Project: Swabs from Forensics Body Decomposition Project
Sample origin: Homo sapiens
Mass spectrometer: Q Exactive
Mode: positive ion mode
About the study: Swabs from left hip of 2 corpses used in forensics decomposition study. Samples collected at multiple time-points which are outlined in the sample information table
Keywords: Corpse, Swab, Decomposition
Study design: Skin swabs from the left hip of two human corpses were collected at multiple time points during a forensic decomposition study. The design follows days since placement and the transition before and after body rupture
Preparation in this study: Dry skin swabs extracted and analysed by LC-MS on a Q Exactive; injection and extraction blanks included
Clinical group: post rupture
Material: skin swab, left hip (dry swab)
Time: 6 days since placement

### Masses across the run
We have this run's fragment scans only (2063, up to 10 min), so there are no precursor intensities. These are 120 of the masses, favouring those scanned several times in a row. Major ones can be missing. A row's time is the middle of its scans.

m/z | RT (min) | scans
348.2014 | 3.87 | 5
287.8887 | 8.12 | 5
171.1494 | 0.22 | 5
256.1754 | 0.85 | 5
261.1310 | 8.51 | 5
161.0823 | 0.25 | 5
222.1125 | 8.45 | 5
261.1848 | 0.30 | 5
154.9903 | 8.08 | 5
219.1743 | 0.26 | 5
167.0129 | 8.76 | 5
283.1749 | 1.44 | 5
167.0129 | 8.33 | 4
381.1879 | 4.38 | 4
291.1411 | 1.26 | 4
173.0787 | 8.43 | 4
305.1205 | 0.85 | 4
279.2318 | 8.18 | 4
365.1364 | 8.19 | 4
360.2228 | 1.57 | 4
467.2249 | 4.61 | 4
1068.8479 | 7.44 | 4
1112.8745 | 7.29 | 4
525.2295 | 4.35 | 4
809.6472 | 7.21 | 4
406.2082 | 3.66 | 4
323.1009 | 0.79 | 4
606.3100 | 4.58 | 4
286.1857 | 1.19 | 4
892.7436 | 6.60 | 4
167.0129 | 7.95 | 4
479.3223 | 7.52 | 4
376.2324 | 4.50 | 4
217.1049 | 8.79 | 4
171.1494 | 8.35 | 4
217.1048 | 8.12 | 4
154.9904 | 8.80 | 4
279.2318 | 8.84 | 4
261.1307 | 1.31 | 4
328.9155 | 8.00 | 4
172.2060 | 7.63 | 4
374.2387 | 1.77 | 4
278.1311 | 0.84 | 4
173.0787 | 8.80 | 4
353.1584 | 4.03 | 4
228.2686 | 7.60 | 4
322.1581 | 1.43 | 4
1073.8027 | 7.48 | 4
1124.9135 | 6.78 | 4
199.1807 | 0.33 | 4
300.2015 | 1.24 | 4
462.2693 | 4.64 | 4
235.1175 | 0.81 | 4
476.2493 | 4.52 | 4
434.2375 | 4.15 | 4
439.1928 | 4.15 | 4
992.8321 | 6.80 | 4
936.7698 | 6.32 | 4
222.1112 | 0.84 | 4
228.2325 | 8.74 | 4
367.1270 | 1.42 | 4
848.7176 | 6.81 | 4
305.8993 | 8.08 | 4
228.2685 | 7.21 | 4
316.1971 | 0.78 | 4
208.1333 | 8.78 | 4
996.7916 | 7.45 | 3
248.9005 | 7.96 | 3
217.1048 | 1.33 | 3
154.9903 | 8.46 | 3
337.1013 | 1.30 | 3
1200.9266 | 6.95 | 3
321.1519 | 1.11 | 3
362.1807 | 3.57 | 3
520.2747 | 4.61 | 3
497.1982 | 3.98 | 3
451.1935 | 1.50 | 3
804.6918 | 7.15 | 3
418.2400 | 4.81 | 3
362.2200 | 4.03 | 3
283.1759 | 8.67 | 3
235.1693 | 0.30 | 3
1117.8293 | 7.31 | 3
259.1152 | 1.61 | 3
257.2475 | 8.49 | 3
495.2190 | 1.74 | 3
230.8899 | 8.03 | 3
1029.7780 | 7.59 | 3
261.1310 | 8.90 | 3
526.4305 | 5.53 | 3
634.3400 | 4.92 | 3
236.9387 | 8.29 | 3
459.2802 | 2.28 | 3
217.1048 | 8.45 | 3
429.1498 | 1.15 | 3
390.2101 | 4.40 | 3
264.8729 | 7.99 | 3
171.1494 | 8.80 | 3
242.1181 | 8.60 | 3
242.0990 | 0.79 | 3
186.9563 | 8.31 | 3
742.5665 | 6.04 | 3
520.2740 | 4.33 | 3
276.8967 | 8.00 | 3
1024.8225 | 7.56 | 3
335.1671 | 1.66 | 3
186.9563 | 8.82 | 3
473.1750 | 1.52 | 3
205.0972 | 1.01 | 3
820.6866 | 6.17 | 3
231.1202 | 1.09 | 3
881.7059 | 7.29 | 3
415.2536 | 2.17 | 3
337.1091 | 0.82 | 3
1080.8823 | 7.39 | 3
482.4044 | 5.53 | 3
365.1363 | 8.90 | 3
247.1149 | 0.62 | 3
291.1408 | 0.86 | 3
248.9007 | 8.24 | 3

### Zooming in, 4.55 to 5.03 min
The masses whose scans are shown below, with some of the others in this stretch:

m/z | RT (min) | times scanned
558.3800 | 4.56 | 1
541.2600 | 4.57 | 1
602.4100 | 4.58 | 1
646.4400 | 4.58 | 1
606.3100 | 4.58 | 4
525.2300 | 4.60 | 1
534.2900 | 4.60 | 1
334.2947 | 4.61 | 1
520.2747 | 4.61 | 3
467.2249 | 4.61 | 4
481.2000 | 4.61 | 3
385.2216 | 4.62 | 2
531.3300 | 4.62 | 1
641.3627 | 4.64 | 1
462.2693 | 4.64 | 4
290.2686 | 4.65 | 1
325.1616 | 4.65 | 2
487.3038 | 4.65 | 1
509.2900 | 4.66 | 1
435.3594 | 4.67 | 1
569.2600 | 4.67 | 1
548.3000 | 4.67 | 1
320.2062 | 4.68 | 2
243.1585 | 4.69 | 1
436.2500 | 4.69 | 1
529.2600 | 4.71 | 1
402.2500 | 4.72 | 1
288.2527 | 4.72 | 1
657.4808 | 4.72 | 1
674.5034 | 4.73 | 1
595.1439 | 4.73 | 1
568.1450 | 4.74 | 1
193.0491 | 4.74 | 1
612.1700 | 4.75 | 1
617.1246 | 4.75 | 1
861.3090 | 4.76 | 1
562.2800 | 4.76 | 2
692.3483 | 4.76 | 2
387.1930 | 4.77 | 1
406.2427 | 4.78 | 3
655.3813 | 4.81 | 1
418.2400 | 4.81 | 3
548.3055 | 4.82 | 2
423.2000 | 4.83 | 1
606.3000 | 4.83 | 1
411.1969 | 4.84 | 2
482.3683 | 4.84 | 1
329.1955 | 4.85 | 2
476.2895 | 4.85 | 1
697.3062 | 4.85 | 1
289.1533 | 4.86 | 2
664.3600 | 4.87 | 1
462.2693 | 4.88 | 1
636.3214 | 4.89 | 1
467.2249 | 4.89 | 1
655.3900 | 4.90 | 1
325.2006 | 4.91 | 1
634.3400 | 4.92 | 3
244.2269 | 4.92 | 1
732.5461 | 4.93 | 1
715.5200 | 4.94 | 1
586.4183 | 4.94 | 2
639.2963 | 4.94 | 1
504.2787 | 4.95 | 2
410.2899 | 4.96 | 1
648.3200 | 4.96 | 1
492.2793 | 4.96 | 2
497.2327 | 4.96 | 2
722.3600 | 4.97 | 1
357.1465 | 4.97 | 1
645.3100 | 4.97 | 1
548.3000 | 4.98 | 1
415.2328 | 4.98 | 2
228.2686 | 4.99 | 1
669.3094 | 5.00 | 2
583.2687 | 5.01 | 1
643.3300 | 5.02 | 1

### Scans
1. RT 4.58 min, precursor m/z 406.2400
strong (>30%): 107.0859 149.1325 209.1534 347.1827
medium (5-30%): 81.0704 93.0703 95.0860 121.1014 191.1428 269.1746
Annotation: Likely formula C19H32O8 ([M+NH4]+, ion C19H36NO8+). Estimated probability 0.91. Likely class: Carboxylic acids and derivatives.
Peaks: 269.1746: C15H25O4+; 209.1534: C13H21O2+; 191.1428: C13H19O+; 149.1325: C11H17+; 121.1014: C9H13+; 107.0859: C8H11+; 95.0860: C7H11+; 93.0703: C7H9+; 81.0704: C6H9+

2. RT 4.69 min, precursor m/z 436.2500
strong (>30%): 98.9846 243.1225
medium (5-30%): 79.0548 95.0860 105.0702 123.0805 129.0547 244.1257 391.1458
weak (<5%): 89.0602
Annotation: Best ion formula, uncertain: C20H38NO9+. Another ion of the same compound would help confirm this. Estimated probability 0.57.
Peaks: 243.1225: C12H19O5+; 129.0547: C6H9O3+; 123.0805: C8H11O+; 105.0702: C8H9+; 95.0860: C7H11+; 79.0548: C6H7+

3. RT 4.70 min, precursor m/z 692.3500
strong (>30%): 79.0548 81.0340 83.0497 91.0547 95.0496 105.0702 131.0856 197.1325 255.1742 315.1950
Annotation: Best ion formula, uncertain: C32H54NO15+. Estimated probability 0.52.
Peaks: 315.1950: C20H27O3+; 255.1742: C18H23O+; 197.1325: C15H17+; 131.0856: C10H11+; 105.0702: C8H9+; 95.0496: C6H7O+; 91.0547: C7H7+; 83.0497: C5H7O+; 81.0340: C5H5O+; 79.0548: C6H7+

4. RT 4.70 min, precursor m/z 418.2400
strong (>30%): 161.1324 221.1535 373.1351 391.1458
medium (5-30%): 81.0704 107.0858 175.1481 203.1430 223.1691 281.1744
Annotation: Likely formula C20H32O8 ([M+NH4]+, ion C20H36NO8+). Estimated probability 0.92.
Peaks: 281.1744: C16H25O4+; 223.1691: C14H23O2+; 221.1535: C14H21O2+; 203.1430: C14H19O+; 175.1481: C13H19+; 161.1324: C12H17+; 107.0858: C8H11+; 81.0704: C6H9+

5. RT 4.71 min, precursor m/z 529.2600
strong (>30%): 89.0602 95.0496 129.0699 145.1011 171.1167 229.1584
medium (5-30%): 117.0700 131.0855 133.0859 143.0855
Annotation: Likely formula C26H40O11 ([M+H]+, ion C26H41O11+). Estimated probability 0.76.
Peaks: 229.1584: C16H21O+; 171.1167: C13H15+; 145.1011: C11H13+; 143.0855: C11H11+; 131.0855: C10H11+; 129.0699: C10H9+; 117.0700: C9H9+; 95.0496: C6H7O+; 89.0602: C4H9O2+

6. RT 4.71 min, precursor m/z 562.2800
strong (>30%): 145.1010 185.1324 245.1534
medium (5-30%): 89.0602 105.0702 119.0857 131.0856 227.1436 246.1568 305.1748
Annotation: Likely formula C26H40O12 ([M+NH4]+, ion C26H44NO12+). Estimated probability 0.97.
Peaks: 305.1748: C18H25O4+; 245.1534: C16H21O2+; 227.1436: C16H19O+; 185.1324: C14H17+; 145.1010: C11H13+; 131.0856: C10H11+; 119.0857: C9H11+; 105.0702: C8H9+; 89.0602: C4H9O2+

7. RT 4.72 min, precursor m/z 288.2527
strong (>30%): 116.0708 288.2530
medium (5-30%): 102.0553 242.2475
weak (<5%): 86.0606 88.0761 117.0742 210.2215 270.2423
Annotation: Tentatively 2-(dodecylamino)-3-hydroxybutanoic acid, CCCCCCCCCCCCNC(C(=O)O)C(C)O or a related isomer (C16H33NO3, [M+H]+). Estimated probability 0.58.
Peaks: 288.2530: C16H34NO3+ (precursor); 270.2423: C16H32NO2+; 242.2475: C15H32NO+; 116.0708: C5H10NO2+; 102.0553: C4H8NO2+

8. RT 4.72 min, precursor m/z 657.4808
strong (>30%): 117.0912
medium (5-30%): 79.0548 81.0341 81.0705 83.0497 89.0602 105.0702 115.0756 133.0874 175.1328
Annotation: [M+H]+ of C33H68O12, probably PPG (11), CC(O)COC(C)COC(C)COC(C)COC(C)COC(C)COC(C)COC(C)COC(C)COC(C)COC(C)CO. Estimated probability 0.77. Likely class: Organooxygen compounds.
Ranked candidates for C33H68O12 [M+H]+: PPG (11), CC(O)COC(C)COC(C)COC(C)COC(C)COC(C)COC(C)COC(C)COC(C)COC(C)COC(C)CO (0.77); other (0.23)
Peaks: 175.1328: C9H19O3+; 117.0912: C6H13O2+; 115.0756: C6H11O2+; 105.0702: C8H9+; 89.0602: C4H9O2+; 83.0497: C5H7O+; 81.0705: C6H9+; 81.0341: C5H5O+; 79.0548: C6H7+

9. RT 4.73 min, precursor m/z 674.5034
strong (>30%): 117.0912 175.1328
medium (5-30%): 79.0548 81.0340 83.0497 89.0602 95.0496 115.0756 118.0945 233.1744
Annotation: Comes out with scan 8, and together they fit one molecule, C33H68O12, as [M+H]+ there and [M+NH4]+ here. [M+NH4]+ of C33H68O12; best candidate, uncertain: PPG (11), CC(O)COC(C)COC(C)COC(C)COC(C)COC(C)COC(C)COC(C)COC(C)COC(C)COC(C)CO. Estimated probability 0.67. Likely class: Organooxygen compounds.
Ranked candidates for C33H68O12 [M+NH4]+: PPG (11), CC(O)COC(C)COC(C)COC(C)COC(C)COC(C)COC(C)COC(C)COC(C)COC(C)COC(C)CO (0.67); other (0.33)
Peaks: 233.1744: C12H25O4+; 175.1328: C9H19O3+; 117.0912: C6H13O2+; 115.0756: C6H11O2+; 95.0496: C6H7O+; 89.0602: C4H9O2+; 83.0497: C5H7O+; 81.0340: C5H5O+; 79.0548: C6H7+

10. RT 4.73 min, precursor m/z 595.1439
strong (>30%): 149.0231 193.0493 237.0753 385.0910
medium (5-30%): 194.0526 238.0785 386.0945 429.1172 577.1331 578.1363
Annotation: [M+H]+ of C30H26O13; best candidate, uncertain: O=C(O)c1ccc(C(=O)OCCOC(=O)c2ccc(C(=O)OCCOC(=O)c3ccc(C(=O)OCCO)cc3)cc2)cc1. Estimated probability 0.61.
Ranked candidates for C30H26O13 [M+H]+: O=C(O)c1ccc(C(=O)OCCOC(=O)c2ccc(C(=O)OCCOC(=O)c3ccc(C(=O)OCCO)cc3)cc2)cc1 (0.61); other (0.39)
Peaks: 577.1331: C30H25O12+; 237.0753: C12H13O5+; 193.0493: C10H9O4+; 149.0231: C8H5O3+

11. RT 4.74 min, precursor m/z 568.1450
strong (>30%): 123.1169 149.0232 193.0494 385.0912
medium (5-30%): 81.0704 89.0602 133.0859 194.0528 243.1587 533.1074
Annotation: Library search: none. No confident formula. Neutral losses: H2O + NH3 to 533.1074. Fragments with one fitting formula: 89.0602 C4H9O2+, 81.0704 C6H9+.

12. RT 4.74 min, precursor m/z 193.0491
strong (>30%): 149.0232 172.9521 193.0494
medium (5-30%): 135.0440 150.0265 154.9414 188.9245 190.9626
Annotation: Best ion formula, uncertain: C10H9O4+. Estimated probability 0.81.
Peaks: 193.0494: C10H9O4+ (precursor); 149.0232: C8H5O3+; 135.0440: C8H7O2+

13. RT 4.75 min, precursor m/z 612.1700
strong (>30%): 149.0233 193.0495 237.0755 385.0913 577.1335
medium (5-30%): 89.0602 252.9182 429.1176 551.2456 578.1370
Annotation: Appears at about the same time as scan 10, and together they fit one molecule, C30H26O13, as [M+H]+ there and [M+NH4]+ here. That would make the ion C30H30NO13+.
Ranked candidates for C30H26O13 [M+NH4]+: O=C(O)c1ccc(C(=O)OCCOC(=O)c2ccc(C(=O)OCCOC(=O)c3ccc(C(=O)OCCO)cc3)cc2)cc1 (0.26); other (0.74)
Peaks: 577.1335: C30H25O12+; 385.0913: C20H17O8+; 237.0755: C12H13O5+; 193.0495: C10H9O4+; 149.0233: C8H5O3+; 89.0602: C4H9O2+

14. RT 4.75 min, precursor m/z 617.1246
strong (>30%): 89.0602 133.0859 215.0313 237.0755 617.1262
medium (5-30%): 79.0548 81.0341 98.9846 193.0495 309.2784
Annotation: Comes out with scan 10, and together they fit one molecule, C30H26O13, as [M+H]+ there and [M+Na]+ here. [M+Na]+ of C30H26O13; best candidate, uncertain: O=C(O)c1ccc(C(=O)OCCOC(=O)c2ccc(C(=O)OCCOC(=O)c3ccc(C(=O)OCCO)cc3)cc2)cc1. Another ion of the same compound would help confirm this. Estimated probability 0.55.
Peaks: 617.1262: C30H26NaO13+ (precursor); 215.0313: C10H8NaO4+; 89.0602: C4H9O2+; 81.0341: C5H5O+; 79.0548: C6H7+

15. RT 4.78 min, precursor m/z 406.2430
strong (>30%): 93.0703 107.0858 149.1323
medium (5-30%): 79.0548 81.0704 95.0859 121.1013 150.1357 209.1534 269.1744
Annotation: Likely formula C19H32O8 ([M+NH4]+, ion C19H36NO8+). Estimated probability 0.99. Likely class: Carboxylic acids and derivatives.
Peaks: 269.1744: C15H25O4+; 209.1534: C13H21O2+; 149.1323: C11H17+; 121.1013: C9H13+; 107.0858: C8H11+; 95.0859: C7H11+; 93.0703: C7H9+; 81.0704: C6H9+; 79.0548: C6H7+

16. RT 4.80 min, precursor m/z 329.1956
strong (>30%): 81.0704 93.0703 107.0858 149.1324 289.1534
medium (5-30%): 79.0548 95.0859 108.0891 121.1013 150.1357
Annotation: Best ion formula, uncertain: C17H29O6+. Estimated probability 0.69.
Peaks: 149.1324: C11H17+; 121.1013: C9H13+; 107.0858: C8H11+; 95.0859: C7H11+; 93.0703: C7H9+; 81.0704: C6H9+; 79.0548: C6H7+

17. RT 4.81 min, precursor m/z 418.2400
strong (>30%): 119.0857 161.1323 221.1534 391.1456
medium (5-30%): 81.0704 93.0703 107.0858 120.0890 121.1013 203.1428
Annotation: Likely formula C20H32O8 ([M+NH4]+, ion C20H36NO8+). Estimated probability 0.94.
Peaks: 221.1534: C14H21O2+; 203.1428: C14H19O+; 161.1323: C12H17+; 121.1013: C9H13+; 119.0857: C9H11+; 107.0858: C8H11+; 93.0703: C7H9+; 81.0704: C6H9+

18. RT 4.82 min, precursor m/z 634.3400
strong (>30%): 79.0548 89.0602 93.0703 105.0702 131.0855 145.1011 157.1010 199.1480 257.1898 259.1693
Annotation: Likely formula C30H48O13 ([M+NH4]+, ion C30H52NO13+). Estimated probability 0.96.
Peaks: 259.1693: C17H23O2+; 257.1898: C18H25O+; 199.1480: C15H19+; 157.1010: C12H13+; 145.1011: C11H13+; 131.0855: C10H11+; 105.0702: C8H9+; 93.0703: C7H9+; 89.0602: C4H9O2+; 79.0548: C6H7+

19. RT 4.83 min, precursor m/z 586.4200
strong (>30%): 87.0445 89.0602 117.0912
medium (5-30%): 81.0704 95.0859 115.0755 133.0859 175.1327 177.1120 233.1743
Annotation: Best ion formula, uncertain: C28H60NO11+. Estimated probability 0.59.
Peaks: 233.1743: C12H25O4+; 175.1327: C9H19O3+; 117.0912: C6H13O2+; 115.0755: C6H11O2+; 95.0859: C7H11+; 89.0602: C4H9O2+; 87.0445: C4H7O2+; 81.0704: C6H9+

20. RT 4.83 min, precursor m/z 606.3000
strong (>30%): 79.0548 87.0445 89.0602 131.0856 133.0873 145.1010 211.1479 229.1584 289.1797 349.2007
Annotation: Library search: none. No confident formula. Fragments with one fitting formula: 89.0602 C4H9O2+, 87.0445 C4H7O2+, 79.0548 C6H7+.

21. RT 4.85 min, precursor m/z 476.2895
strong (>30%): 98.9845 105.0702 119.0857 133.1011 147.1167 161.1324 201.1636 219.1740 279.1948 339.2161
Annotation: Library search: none. No confident formula.

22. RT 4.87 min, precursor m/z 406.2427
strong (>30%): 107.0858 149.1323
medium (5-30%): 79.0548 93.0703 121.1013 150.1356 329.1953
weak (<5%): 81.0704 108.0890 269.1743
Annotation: Likely formula C19H32O8 ([M+NH4]+, ion C19H36NO8+). Estimated probability 0.99. Likely class: Carboxylic acids and derivatives.
Peaks: 329.1953: C17H29O6+; 149.1323: C11H17+; 121.1013: C9H13+; 107.0858: C8H11+; 93.0703: C7H9+; 81.0704: C6H9+; 79.0548: C6H7+

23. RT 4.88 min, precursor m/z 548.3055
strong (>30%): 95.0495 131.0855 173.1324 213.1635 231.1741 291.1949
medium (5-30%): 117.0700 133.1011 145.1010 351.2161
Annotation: Likely formula C26H42O11 ([M+NH4]+, ion C26H46NO11+). Estimated probability 0.94.
Peaks: 351.2161: C20H31O5+; 291.1949: C18H27O3+; 231.1741: C16H23O+; 213.1635: C16H21+; 173.1324: C13H17+; 145.1010: C11H13+; 131.0855: C10H11+; 117.0700: C9H9+; 95.0495: C6H7O+

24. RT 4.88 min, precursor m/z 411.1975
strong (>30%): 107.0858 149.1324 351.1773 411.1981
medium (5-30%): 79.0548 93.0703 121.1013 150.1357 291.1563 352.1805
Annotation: This mass peaks at the same time as that of scan 1, and together they fit one molecule, C19H32O8, as [M+NH4]+ there and [M+Na]+ here. That would make the ion C19H32NaO8+.
Peaks: 411.1981: C19H32NaO8+ (precursor); 351.1773: C17H28NaO6+; 291.1563: C15H24NaO4+; 149.1324: C11H17+; 121.1013: C9H13+; 107.0858: C8H11+; 93.0703: C7H9+; 79.0548: C6H7+

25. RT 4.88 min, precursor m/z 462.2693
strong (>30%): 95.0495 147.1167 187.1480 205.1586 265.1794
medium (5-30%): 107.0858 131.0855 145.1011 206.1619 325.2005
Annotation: Likely formula C22H36O9 ([M+NH4]+, ion C22H40NO9+). Estimated probability 0.99. Likely class: Carboxylic acids and derivatives.
Peaks: 325.2005: C18H29O5+; 265.1794: C16H25O3+; 205.1586: C14H21O+; 187.1480: C14H19+; 147.1167: C11H15+; 145.1011: C11H13+; 131.0855: C10H11+; 107.0858: C8H11+; 95.0495: C6H7O+

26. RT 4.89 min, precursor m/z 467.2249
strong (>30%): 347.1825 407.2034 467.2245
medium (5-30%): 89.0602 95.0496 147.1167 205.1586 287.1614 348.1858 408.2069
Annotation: Appears at about the same time as scan 25, and the two masses fit one molecule, C22H36O9, as [M+NH4]+ there and [M+Na]+ here. So this ion is probably C22H36NaO9+.
Peaks: 467.2245: C22H36NaO9+ (precursor); 407.2034: C20H32NaO7+; 287.1614: C16H24NaO3+; 147.1167: C11H15+; 95.0496: C6H7O+; 89.0602: C4H9O2+

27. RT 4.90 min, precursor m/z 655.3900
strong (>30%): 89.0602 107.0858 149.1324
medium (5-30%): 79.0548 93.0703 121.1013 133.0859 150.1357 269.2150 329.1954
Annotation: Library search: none. Formula candidates: C31H59O14+ 0.28. Fragments with one fitting formula: 89.0602 C4H9O2+, 79.0548 C6H7+.

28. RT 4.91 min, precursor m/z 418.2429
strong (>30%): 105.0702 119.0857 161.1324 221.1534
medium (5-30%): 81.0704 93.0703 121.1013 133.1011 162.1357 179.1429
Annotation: Likely formula C20H32O8 ([M+NH4]+, ion C20H36NO8+). Estimated probability 0.99. Likely class: Carboxylic acids and derivatives.
Peaks: 221.1534: C14H21O2+; 179.1429: C12H19O+; 161.1324: C12H17+; 121.1013: C9H13+; 119.0857: C9H11+; 105.0702: C8H9+; 93.0703: C7H9+; 81.0704: C6H9+

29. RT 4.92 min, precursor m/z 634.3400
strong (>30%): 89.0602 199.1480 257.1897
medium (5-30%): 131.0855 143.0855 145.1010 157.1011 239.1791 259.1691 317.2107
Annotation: Likely formula C30H48O13 ([M+NH4]+, ion C30H52NO13+). Estimated probability 0.97.
Peaks: 317.2107: C20H29O3+; 259.1691: C17H23O2+; 257.1897: C18H25O+; 239.1791: C18H23+; 199.1480: C15H19+; 157.1011: C12H13+; 145.1010: C11H13+; 143.0855: C11H11+; 131.0855: C10H11+; 89.0602: C4H9O2+

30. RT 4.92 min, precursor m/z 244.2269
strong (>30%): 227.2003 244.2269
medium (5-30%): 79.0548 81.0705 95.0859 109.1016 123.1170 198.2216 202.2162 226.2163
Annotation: Likely formula C14H29NO2 ([M+H]+, ion C14H30NO2+). Estimated probability 0.98.
Ranked candidates for C14H29NO2 [M+H]+: N-lauroylethanolamine, CCCCCCCCCCCC(=O)NCCO (0.15); other (0.85)
Peaks: 244.2269: C14H30NO2+ (precursor); 227.2003: C14H27O2+; 226.2163: C14H28NO+; 202.2162: C12H28NO+; 198.2216: C13H28N+; 123.1170: C9H15+; 109.1016: C8H13+; 95.0859: C7H11+; 81.0705: C6H9+; 79.0548: C6H7+

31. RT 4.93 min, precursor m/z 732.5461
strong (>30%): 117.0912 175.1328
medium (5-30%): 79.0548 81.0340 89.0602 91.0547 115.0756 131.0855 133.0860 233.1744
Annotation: [M+NH4]+ of C36H74O13; best candidate, uncertain: PPG (12), CC(O)COC(C)COC(C)COC(C)COC(C)COC(C)COC(C)COC(C)COC(C)COC(C)COC(C)COC(C)CO. Estimated probability 0.63. Likely class: Organooxygen compounds. This scan alone may not settle the call.
Ranked candidates for C36H74O13 [M+NH4]+: PPG (12), CC(O)COC(C)COC(C)COC(C)COC(C)COC(C)COC(C)COC(C)COC(C)COC(C)COC(C)COC(C)CO (0.63); OCCCOCCCOCCCOCCCOCCCOCCCOCCCOCCCOCCCOCCCOCCCOCCCO (0.04); other (0.33)
Peaks: 233.1744: C12H25O4+; 175.1328: C9H19O3+; 131.0855: C10H11+; 117.0912: C6H13O2+; 115.0756: C6H11O2+; 91.0547: C7H7+; 89.0602: C4H9O2+; 81.0340: C5H5O+; 79.0548: C6H7+

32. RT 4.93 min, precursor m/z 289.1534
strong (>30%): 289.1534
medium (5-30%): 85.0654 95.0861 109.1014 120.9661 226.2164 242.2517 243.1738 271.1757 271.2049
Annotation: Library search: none. No confident formula. Fragments with one fitting formula: 95.0861 C7H11+.

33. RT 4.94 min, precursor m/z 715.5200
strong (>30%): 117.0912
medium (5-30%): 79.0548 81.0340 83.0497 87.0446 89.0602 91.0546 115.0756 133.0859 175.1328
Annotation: Appears at about the same time as scan 31, and together they fit one molecule, C36H74O13, as [M+NH4]+ there and [M+H]+ here. [M+H]+ of C36H74O13; best candidate, uncertain: PPG (12), CC(O)COC(C)COC(C)COC(C)COC(C)COC(C)COC(C)COC(C)COC(C)COC(C)COC(C)COC(C)CO. This scan alone may not settle the call. Estimated probability 0.61.
Ranked candidates for C36H74O13 [M+H]+: PPG (12), CC(O)COC(C)COC(C)COC(C)COC(C)COC(C)COC(C)COC(C)COC(C)COC(C)COC(C)COC(C)CO (0.61); other (0.39)
Peaks: 175.1328: C9H19O3+; 117.0912: C6H13O2+; 115.0756: C6H11O2+; 91.0546: C7H7+; 89.0602: C4H9O2+; 87.0446: C4H7O2+; 83.0497: C5H7O+; 81.0340: C5H5O+; 79.0548: C6H7+

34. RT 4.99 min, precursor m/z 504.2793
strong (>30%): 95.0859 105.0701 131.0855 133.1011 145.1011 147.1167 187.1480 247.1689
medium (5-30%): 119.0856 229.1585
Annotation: Likely formula C24H38O10 ([M+NH4]+, ion C24H42NO10+). Estimated probability 0.98.
Peaks: 247.1689: C16H23O2+; 229.1585: C16H21O+; 187.1480: C14H19+; 147.1167: C11H15+; 145.1011: C11H13+; 131.0855: C10H11+; 119.0856: C9H11+; 105.0701: C8H9+; 95.0859: C7H11+

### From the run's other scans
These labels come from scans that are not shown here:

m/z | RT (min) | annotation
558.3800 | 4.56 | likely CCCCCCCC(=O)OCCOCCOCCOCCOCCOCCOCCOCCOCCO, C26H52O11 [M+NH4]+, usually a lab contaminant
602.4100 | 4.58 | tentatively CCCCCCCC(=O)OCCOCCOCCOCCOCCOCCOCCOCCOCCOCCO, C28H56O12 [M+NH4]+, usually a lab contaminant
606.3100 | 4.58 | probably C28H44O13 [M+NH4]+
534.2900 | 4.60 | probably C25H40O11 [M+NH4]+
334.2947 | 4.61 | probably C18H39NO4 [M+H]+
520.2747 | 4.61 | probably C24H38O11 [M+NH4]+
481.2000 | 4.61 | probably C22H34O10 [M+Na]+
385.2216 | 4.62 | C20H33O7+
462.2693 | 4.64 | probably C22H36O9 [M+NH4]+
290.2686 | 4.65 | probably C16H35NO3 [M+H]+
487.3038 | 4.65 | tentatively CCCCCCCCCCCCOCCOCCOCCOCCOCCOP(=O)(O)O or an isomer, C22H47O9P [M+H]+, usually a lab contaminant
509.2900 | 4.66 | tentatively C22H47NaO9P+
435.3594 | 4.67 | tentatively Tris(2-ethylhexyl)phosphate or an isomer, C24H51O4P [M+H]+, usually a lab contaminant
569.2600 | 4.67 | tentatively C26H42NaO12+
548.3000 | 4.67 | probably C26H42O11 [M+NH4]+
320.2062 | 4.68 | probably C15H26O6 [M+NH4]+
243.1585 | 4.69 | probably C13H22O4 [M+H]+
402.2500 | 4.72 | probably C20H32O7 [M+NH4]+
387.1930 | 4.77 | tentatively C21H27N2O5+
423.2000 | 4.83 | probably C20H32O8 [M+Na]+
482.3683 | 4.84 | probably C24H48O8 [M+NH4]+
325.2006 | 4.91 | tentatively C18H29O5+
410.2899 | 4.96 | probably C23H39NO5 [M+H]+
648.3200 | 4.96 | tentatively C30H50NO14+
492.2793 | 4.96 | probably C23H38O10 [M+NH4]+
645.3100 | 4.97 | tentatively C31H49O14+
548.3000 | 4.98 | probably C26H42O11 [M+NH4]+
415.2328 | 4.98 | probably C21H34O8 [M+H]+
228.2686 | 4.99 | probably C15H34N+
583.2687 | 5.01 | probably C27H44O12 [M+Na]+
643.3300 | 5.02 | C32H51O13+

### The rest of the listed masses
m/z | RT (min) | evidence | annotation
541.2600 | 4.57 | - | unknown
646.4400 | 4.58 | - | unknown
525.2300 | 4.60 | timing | probably [M+Na]+ of the molecule that gives 520.2747 (C24H38O11)
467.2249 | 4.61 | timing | probably [M+Na]+ of the molecule that gives 462.2693 (C22H36O9)
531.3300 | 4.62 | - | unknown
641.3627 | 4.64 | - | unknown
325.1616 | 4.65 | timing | probably [M+Na]+ of the molecule that gives 320.2062 (C15H26O6)
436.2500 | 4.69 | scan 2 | tentatively C20H38NO9+
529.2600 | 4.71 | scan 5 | probably C26H40O11 [M+H]+
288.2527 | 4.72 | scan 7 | tentatively 2-(dodecylamino)-3-hydroxybutanoic acid or an isomer, C16H33NO3 [M+H]+
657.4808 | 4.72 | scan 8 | likely PPG (11), C33H68O12 [M+H]+, usually a lab contaminant
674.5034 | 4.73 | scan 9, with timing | probably [M+NH4]+ of the molecule that gives 657.4808 (likely PPG (11)), usually a lab contaminant
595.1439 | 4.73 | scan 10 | tentatively O=C(O)c1ccc(C(=O)OCCOC(=O)c2ccc(C(=O)OCCOC(=O)c3ccc(C(=O)OCCO)cc3)cc2)cc1, C30H26O13 [M+H]+, usually a lab contaminant
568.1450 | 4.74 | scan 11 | unknown
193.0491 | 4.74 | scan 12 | tentatively C10H9O4+
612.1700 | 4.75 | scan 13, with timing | probably [M+NH4]+ of the molecule that gives 595.1439 (C30H26O13), usually a lab contaminant
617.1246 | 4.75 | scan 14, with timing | probably [M+Na]+ of the molecule that gives 595.1439 (C30H26O13), usually a lab contaminant
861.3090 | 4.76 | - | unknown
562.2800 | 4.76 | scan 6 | probably C26H40O12 [M+NH4]+
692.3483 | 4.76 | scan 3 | tentatively C32H54NO15+
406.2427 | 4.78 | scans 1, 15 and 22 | probably C19H32O8 [M+NH4]+
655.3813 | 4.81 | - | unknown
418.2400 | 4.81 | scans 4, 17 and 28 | probably C20H32O8 [M+NH4]+
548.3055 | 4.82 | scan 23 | probably C26H42O11 [M+NH4]+
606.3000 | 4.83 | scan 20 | unknown
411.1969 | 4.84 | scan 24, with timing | probably [M+Na]+ of the molecule that gives 406.2427 (C19H32O8)
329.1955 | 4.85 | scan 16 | tentatively C17H29O6+
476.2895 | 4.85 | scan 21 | unknown
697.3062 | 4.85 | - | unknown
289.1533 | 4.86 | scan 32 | unknown
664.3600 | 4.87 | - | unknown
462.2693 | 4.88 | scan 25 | probably C22H36O9 [M+NH4]+
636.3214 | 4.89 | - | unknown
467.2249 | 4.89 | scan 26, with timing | probably [M+Na]+ of the molecule that gives 462.2693 (C22H36O9)
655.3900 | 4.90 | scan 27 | unknown
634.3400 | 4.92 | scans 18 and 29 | probably C30H48O13 [M+NH4]+
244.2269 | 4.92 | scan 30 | probably C14H29NO2 [M+H]+
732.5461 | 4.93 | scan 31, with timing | probably [M+NH4]+ of the molecule that gives 715.5200 (tentatively PPG (12)), usually a lab contaminant
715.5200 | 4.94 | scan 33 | tentatively PPG (12), C36H74O13 [M+H]+, usually a lab contaminant
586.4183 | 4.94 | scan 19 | tentatively C28H60NO11+
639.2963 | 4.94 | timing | probably [M+Na]+ of the molecule that gives 634.3400 (C30H48O13)
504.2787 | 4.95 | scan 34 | probably C24H38O10 [M+NH4]+
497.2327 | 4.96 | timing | probably [M+Na]+ of the molecule that gives 492.2793 (C23H38O10)
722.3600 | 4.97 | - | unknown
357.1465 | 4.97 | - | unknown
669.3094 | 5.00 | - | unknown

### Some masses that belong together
- At 4.61 min, 2 masses probably come from one molecule, C24H38O11: 520.2747 [M+NH4]+ and 525.2300 [M+Na]+.
- At 4.64 min, 2 masses probably come from one molecule, C22H36O9: 462.2693 [M+NH4]+ and 467.2249 [M+Na]+.
- At 4.68 min, 2 masses probably come from one molecule, C15H26O6: 320.2062 [M+NH4]+ and 325.1616 [M+Na]+.
- At 4.72 min, 2 masses probably come from one molecule, likely PPG (11) (C33H68O12), usually a lab contaminant: 657.4808 [M+H]+ and 674.5034 [M+NH4]+.
- At 4.73 min, 3 masses probably come from one molecule, tentatively O=C(O)c1ccc(C(=O)OCCOC(=O)c2ccc(C(=O)OCCOC(=O)c3ccc(C(=O)OCCO)cc3)cc2)cc1 (C30H26O13), usually a lab contaminant: 595.1439 [M+H]+, 617.1246 [M+Na]+ and 612.1700 [M+NH4]+.
- At 4.78 min, 2 masses probably come from one molecule, C19H32O8: 406.2427 [M+NH4]+ and 411.1969 [M+Na]+.
- At 4.88 min, 2 masses probably come from one molecule, C22H36O9: 462.2693 [M+NH4]+ and 467.2249 [M+Na]+.
- At 4.92 min, 2 masses probably come from one molecule, C30H48O13: 634.3400 [M+NH4]+ and 639.2963 [M+Na]+.
- At 4.94 min, 2 masses probably come from one molecule, tentatively PPG (12) (C36H74O13), usually a lab contaminant: 715.5200 [M+H]+ and 732.5461 [M+NH4]+.
- At 4.96 min, 2 masses probably come from one molecule, C23H38O10: 492.2793 [M+NH4]+ and 497.2327 [M+Na]+.